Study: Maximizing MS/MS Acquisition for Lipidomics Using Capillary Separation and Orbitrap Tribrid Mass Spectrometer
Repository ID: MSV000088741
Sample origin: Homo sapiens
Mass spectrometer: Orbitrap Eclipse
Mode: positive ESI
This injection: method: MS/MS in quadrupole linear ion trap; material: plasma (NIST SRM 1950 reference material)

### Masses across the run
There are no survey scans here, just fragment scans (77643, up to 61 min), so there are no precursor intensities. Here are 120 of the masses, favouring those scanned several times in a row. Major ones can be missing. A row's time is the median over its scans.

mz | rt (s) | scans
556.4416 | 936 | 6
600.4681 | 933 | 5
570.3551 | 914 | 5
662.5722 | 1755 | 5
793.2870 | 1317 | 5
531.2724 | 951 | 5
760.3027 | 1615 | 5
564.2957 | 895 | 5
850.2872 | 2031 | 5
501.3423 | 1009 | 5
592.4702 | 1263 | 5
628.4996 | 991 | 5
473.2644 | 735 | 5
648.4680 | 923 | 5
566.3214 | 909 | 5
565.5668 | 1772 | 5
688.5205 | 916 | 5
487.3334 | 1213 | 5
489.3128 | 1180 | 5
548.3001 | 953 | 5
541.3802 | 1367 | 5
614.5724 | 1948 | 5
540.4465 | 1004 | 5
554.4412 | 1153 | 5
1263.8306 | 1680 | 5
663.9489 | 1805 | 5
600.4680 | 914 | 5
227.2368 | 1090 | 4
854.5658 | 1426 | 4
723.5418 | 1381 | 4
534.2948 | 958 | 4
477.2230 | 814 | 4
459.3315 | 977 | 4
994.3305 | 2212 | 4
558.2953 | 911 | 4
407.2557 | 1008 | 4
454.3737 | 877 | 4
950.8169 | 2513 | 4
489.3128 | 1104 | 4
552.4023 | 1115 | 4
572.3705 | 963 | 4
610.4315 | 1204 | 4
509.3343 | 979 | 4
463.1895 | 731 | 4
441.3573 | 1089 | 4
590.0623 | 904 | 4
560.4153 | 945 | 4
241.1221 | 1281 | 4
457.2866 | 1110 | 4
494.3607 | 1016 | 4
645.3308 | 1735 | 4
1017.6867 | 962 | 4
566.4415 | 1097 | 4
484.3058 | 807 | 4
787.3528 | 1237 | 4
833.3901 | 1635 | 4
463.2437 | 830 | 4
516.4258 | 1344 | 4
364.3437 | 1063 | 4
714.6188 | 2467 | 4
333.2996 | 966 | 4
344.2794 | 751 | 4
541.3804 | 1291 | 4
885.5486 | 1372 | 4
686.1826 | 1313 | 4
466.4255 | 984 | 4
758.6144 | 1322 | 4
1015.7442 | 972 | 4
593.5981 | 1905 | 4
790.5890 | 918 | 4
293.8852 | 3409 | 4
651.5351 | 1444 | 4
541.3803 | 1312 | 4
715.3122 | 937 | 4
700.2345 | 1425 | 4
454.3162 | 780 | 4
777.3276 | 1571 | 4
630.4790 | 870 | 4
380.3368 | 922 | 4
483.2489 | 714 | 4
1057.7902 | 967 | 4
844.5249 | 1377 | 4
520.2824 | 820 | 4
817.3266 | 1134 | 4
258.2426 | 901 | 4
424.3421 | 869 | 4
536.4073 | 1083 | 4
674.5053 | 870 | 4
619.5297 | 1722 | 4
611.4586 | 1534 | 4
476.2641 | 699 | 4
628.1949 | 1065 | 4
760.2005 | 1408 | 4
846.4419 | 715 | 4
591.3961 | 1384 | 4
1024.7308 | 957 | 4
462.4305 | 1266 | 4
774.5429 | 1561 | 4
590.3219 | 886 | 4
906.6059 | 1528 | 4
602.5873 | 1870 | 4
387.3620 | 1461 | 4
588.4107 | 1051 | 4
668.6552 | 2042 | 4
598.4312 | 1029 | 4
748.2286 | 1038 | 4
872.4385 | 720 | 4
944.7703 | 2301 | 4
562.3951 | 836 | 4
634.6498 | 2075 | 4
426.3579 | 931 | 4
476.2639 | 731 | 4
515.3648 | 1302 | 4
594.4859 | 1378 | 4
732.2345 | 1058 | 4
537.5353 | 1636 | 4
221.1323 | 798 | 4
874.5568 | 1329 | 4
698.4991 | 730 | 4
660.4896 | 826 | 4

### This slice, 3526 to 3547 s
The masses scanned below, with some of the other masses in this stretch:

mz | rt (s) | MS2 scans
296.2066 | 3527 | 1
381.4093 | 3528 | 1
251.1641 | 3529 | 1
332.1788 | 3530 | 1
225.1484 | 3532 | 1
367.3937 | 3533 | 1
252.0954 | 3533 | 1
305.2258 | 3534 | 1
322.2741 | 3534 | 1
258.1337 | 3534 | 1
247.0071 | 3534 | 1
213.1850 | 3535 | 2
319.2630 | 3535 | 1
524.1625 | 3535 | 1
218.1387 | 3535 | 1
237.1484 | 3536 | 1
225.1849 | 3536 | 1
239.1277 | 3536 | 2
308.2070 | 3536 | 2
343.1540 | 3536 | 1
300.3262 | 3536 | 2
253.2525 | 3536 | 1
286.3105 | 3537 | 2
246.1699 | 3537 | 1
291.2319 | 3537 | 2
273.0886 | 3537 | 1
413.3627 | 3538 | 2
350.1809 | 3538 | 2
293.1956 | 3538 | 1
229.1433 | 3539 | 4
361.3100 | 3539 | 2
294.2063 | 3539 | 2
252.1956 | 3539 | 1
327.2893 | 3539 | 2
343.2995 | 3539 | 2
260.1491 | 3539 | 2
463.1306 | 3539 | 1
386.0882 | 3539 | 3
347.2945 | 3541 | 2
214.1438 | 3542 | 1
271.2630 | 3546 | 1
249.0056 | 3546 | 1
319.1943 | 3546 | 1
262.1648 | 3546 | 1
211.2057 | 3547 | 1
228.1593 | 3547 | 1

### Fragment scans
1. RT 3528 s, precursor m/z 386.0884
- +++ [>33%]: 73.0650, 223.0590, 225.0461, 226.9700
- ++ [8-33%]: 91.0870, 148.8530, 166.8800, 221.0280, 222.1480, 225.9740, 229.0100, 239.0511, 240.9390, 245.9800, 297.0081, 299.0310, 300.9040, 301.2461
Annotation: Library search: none. Formula candidates: C16H16F3N3O3P+ 0.11.

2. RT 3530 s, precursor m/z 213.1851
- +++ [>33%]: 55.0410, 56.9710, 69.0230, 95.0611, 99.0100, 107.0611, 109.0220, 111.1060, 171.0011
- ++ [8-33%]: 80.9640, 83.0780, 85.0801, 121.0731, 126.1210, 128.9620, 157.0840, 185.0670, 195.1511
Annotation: Tentative composition C13H25O2+. Much of the strong signal is not assigned to this ion.

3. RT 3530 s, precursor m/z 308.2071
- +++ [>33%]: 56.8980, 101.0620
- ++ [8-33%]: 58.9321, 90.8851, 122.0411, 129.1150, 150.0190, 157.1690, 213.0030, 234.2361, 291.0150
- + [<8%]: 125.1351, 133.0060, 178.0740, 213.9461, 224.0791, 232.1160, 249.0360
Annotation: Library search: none. Formula: undetermined.

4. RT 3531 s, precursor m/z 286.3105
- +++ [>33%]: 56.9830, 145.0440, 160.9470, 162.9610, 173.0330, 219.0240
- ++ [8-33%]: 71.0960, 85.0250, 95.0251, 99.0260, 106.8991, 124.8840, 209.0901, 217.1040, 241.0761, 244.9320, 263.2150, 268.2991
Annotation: Tentative composition C18H40NO+. Much of the strong signal is not assigned to this ion.

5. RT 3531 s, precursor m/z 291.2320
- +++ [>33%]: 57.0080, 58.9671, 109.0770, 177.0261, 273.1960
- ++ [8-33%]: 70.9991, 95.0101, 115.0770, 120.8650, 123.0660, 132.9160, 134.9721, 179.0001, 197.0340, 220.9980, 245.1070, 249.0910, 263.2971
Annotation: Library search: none. Formula: undetermined.

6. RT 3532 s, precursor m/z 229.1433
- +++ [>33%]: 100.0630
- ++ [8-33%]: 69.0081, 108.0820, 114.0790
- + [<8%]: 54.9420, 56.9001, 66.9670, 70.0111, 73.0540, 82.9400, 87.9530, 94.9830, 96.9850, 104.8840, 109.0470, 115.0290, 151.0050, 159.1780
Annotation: Tentative composition C12H21O4+. A better scan would help confirm this. Much of the strong signal is not assigned to this ion.

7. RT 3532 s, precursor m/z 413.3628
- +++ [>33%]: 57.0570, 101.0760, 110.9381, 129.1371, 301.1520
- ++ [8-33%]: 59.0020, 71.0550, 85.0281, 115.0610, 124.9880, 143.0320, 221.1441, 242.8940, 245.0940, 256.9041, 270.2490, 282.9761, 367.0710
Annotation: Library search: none. Formula: undetermined.

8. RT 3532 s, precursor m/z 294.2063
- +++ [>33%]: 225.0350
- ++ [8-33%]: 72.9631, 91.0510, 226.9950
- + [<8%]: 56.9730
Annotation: Tentative composition C17H28NO3+. A better scan would help confirm this. Much of the strong signal is not assigned to this ion.

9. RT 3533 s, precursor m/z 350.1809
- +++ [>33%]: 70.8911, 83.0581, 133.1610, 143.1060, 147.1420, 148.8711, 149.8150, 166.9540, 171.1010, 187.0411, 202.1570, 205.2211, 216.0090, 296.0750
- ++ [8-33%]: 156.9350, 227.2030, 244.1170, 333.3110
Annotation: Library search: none. Formula: undetermined.

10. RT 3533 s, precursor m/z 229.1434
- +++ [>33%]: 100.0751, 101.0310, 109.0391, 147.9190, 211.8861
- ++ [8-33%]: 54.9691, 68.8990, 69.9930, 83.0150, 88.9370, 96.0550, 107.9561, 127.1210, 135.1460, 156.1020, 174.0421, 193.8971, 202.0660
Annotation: Tentative composition C12H21O4+. A better scan would help confirm this. Much of the strong signal is not assigned to this ion.

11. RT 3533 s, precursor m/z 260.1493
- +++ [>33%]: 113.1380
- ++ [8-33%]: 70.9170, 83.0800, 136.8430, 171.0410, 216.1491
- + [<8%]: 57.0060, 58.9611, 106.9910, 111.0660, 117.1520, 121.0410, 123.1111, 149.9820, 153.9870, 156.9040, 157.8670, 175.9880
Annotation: Tentative composition C12H22NO5+. Much of the strong signal is not assigned to this ion.

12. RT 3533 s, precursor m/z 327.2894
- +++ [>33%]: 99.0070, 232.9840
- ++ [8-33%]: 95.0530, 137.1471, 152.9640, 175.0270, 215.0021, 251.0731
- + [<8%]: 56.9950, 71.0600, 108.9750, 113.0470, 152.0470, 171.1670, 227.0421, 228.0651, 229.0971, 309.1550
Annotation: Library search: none. Formula: undetermined.

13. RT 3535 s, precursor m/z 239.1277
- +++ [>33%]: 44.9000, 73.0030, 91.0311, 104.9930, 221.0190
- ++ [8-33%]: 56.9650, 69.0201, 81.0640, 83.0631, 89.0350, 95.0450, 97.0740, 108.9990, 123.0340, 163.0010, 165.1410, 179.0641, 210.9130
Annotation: Tentative composition C13H19O4+. A better scan would help confirm this. Much of the strong signal is not assigned to this ion.

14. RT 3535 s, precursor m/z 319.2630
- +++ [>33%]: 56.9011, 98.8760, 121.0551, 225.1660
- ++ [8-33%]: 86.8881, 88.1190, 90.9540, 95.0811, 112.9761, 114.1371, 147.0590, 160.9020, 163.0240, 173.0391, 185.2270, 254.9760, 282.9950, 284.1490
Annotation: Tentative composition C21H35O2+. Much of the strong signal is not assigned to this ion.

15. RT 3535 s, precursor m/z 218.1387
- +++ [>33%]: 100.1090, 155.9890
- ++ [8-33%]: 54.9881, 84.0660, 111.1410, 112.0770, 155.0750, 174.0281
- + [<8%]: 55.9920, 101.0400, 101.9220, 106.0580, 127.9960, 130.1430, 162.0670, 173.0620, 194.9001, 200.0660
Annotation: Tentative composition C10H20NO4+. Much of the strong signal is not assigned to this ion.

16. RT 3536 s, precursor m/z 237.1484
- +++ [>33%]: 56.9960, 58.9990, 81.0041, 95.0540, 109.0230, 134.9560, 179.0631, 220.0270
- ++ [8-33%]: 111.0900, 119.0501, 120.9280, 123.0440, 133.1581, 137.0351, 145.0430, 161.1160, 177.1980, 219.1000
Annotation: Fragment formulas: 161.1160 C8H17O3+, 123.0440 C7H7O2+, 56.9960 C2HO2+. Tentative composition C14H21O3+. Much of the strong signal is not assigned to this ion.

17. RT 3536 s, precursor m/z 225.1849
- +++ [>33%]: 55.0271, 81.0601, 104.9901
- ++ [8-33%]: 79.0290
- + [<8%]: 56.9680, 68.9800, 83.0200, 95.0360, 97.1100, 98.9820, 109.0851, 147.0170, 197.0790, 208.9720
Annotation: Composition C14H25O2+; not identified further. A better scan would help confirm this.

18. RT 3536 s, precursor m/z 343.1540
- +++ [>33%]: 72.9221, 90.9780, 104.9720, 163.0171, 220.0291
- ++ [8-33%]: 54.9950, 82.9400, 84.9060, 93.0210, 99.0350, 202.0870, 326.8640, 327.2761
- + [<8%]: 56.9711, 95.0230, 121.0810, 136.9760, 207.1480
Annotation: Tentative composition C20H23O5+. Much of the strong signal is not assigned to this ion.

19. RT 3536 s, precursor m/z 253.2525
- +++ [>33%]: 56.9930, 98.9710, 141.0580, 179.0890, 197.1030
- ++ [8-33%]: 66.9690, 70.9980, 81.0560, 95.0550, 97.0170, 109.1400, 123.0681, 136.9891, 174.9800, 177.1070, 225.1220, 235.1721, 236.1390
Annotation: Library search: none. Formula: undetermined.

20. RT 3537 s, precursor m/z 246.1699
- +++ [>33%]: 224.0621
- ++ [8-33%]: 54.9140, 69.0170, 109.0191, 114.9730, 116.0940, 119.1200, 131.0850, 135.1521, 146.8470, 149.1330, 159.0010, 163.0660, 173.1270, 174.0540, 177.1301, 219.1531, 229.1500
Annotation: Assigned ions: 149.1330 C11H17+, 131.0850 C10H11+. Tentative composition C12H24NO4+. Much of the strong signal is not assigned to this ion.

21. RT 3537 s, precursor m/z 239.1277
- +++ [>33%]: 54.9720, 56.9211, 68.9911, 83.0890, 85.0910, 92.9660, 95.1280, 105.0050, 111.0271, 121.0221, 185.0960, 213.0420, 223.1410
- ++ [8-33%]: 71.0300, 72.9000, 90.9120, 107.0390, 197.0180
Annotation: Tentative composition C13H19O4+. A better scan would help confirm this. Much of the strong signal is not assigned to this ion.

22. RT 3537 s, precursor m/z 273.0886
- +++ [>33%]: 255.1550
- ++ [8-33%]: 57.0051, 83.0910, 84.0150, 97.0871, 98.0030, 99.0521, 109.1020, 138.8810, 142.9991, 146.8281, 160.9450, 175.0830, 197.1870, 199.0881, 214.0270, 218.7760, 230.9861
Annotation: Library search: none. Formula: undetermined. Precursor loses C2H2O3 to 199.0881.

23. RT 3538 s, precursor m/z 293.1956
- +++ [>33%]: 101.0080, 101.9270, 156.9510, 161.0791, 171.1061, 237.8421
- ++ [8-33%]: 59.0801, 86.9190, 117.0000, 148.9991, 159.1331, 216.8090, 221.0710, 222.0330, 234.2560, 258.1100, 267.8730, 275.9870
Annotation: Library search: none. Formula: undetermined.

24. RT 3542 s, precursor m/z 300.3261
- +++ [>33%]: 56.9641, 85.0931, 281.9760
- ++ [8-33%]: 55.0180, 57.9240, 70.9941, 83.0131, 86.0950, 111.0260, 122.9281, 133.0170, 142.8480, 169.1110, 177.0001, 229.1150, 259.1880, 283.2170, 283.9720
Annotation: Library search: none. Formula: undetermined.

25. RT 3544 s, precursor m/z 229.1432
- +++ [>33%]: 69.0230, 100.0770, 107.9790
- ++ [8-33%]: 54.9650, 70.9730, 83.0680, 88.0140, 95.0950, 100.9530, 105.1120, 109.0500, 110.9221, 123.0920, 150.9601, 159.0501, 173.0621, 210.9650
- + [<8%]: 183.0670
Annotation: Tentative composition C12H21O4+. A better scan would help confirm this. Much of the strong signal is not assigned to this ion.

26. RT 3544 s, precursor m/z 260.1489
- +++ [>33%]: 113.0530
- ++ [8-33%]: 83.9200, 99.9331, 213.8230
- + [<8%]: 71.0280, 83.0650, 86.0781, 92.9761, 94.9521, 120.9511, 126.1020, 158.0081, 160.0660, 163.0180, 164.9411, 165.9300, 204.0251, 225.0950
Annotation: Tentative composition C12H22NO5+. A better scan would help confirm this. Much of the strong signal is not assigned to this ion.

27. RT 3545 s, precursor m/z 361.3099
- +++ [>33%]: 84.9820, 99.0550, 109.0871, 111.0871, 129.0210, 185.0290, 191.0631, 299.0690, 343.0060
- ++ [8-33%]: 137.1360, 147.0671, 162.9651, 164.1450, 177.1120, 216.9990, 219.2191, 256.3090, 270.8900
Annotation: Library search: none. Formula: undetermined.

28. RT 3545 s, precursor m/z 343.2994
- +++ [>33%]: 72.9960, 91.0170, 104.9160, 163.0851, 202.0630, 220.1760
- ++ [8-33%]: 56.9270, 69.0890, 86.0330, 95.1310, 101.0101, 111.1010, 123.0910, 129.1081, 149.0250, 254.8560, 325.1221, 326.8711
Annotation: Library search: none. Formula: undetermined.

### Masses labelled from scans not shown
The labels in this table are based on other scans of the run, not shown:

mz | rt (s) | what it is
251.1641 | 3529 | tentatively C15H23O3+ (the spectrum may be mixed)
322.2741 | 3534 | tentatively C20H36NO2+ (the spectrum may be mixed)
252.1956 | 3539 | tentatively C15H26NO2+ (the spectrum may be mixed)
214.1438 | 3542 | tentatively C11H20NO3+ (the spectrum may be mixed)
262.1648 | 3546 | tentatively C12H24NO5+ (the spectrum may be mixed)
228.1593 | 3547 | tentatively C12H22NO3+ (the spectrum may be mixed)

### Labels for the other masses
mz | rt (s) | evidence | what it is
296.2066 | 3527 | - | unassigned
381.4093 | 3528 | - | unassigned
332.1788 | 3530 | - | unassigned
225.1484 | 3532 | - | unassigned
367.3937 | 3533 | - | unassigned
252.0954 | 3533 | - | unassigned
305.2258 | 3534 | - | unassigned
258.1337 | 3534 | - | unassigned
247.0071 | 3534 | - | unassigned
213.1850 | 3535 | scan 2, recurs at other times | tentatively C13H25O2+ (the spectrum may be mixed) (perhaps background, or a peak's tail)
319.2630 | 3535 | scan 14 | tentatively C21H35O2+ (the spectrum may be mixed)
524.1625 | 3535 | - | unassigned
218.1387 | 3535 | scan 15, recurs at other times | tentatively C10H20NO4+ (the spectrum may be mixed) (perhaps background, or a peak's tail)
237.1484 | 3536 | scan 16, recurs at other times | tentatively C14H21O3+ (the spectrum may be mixed) (perhaps background, or a peak's tail)
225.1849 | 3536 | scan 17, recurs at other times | probably C14H25O2+ (perhaps background, or a peak's tail)
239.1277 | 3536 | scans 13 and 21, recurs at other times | tentatively C13H19O4+ (the spectrum may be mixed) (perhaps background, or a peak's tail)
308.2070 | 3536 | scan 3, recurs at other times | unassigned (perhaps background, or a peak's tail)
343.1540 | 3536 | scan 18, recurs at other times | tentatively C20H23O5+ (the spectrum may be mixed) (perhaps background, or a peak's tail)
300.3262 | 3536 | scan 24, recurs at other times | unassigned (perhaps background, or a peak's tail)
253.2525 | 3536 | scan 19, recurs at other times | unassigned (perhaps background, or a peak's tail)
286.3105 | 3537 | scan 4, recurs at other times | tentatively C18H40NO+ (the spectrum may be mixed) (perhaps background, or a peak's tail)
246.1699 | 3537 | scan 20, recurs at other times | tentatively C12H24NO4+ (the spectrum may be mixed) (perhaps background, or a peak's tail)
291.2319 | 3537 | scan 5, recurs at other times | unassigned (perhaps background, or a peak's tail)
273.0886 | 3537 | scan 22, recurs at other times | unassigned (perhaps background, or a peak's tail)
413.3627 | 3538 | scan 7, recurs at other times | unassigned (perhaps background, or a peak's tail)
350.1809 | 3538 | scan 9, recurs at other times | unassigned (perhaps background, or a peak's tail)
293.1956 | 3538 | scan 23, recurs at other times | unassigned (perhaps background, or a peak's tail)
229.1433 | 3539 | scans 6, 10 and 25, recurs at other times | tentatively C12H21O4+ (the spectrum may be mixed) (perhaps background, or a peak's tail)
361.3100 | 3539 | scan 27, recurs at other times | unassigned (perhaps background, or a peak's tail)
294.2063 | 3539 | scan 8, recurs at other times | tentatively C17H28NO3+ (the spectrum may be mixed) (perhaps background, or a peak's tail)
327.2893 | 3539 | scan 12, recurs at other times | unassigned (perhaps background, or a peak's tail)
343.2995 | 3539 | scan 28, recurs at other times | unassigned (perhaps background, or a peak's tail)
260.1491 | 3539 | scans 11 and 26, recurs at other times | tentatively C12H22NO5+ (the spectrum may be mixed) (perhaps background, or a peak's tail)
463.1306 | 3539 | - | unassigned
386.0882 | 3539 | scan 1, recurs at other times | unassigned (perhaps background, or a peak's tail)
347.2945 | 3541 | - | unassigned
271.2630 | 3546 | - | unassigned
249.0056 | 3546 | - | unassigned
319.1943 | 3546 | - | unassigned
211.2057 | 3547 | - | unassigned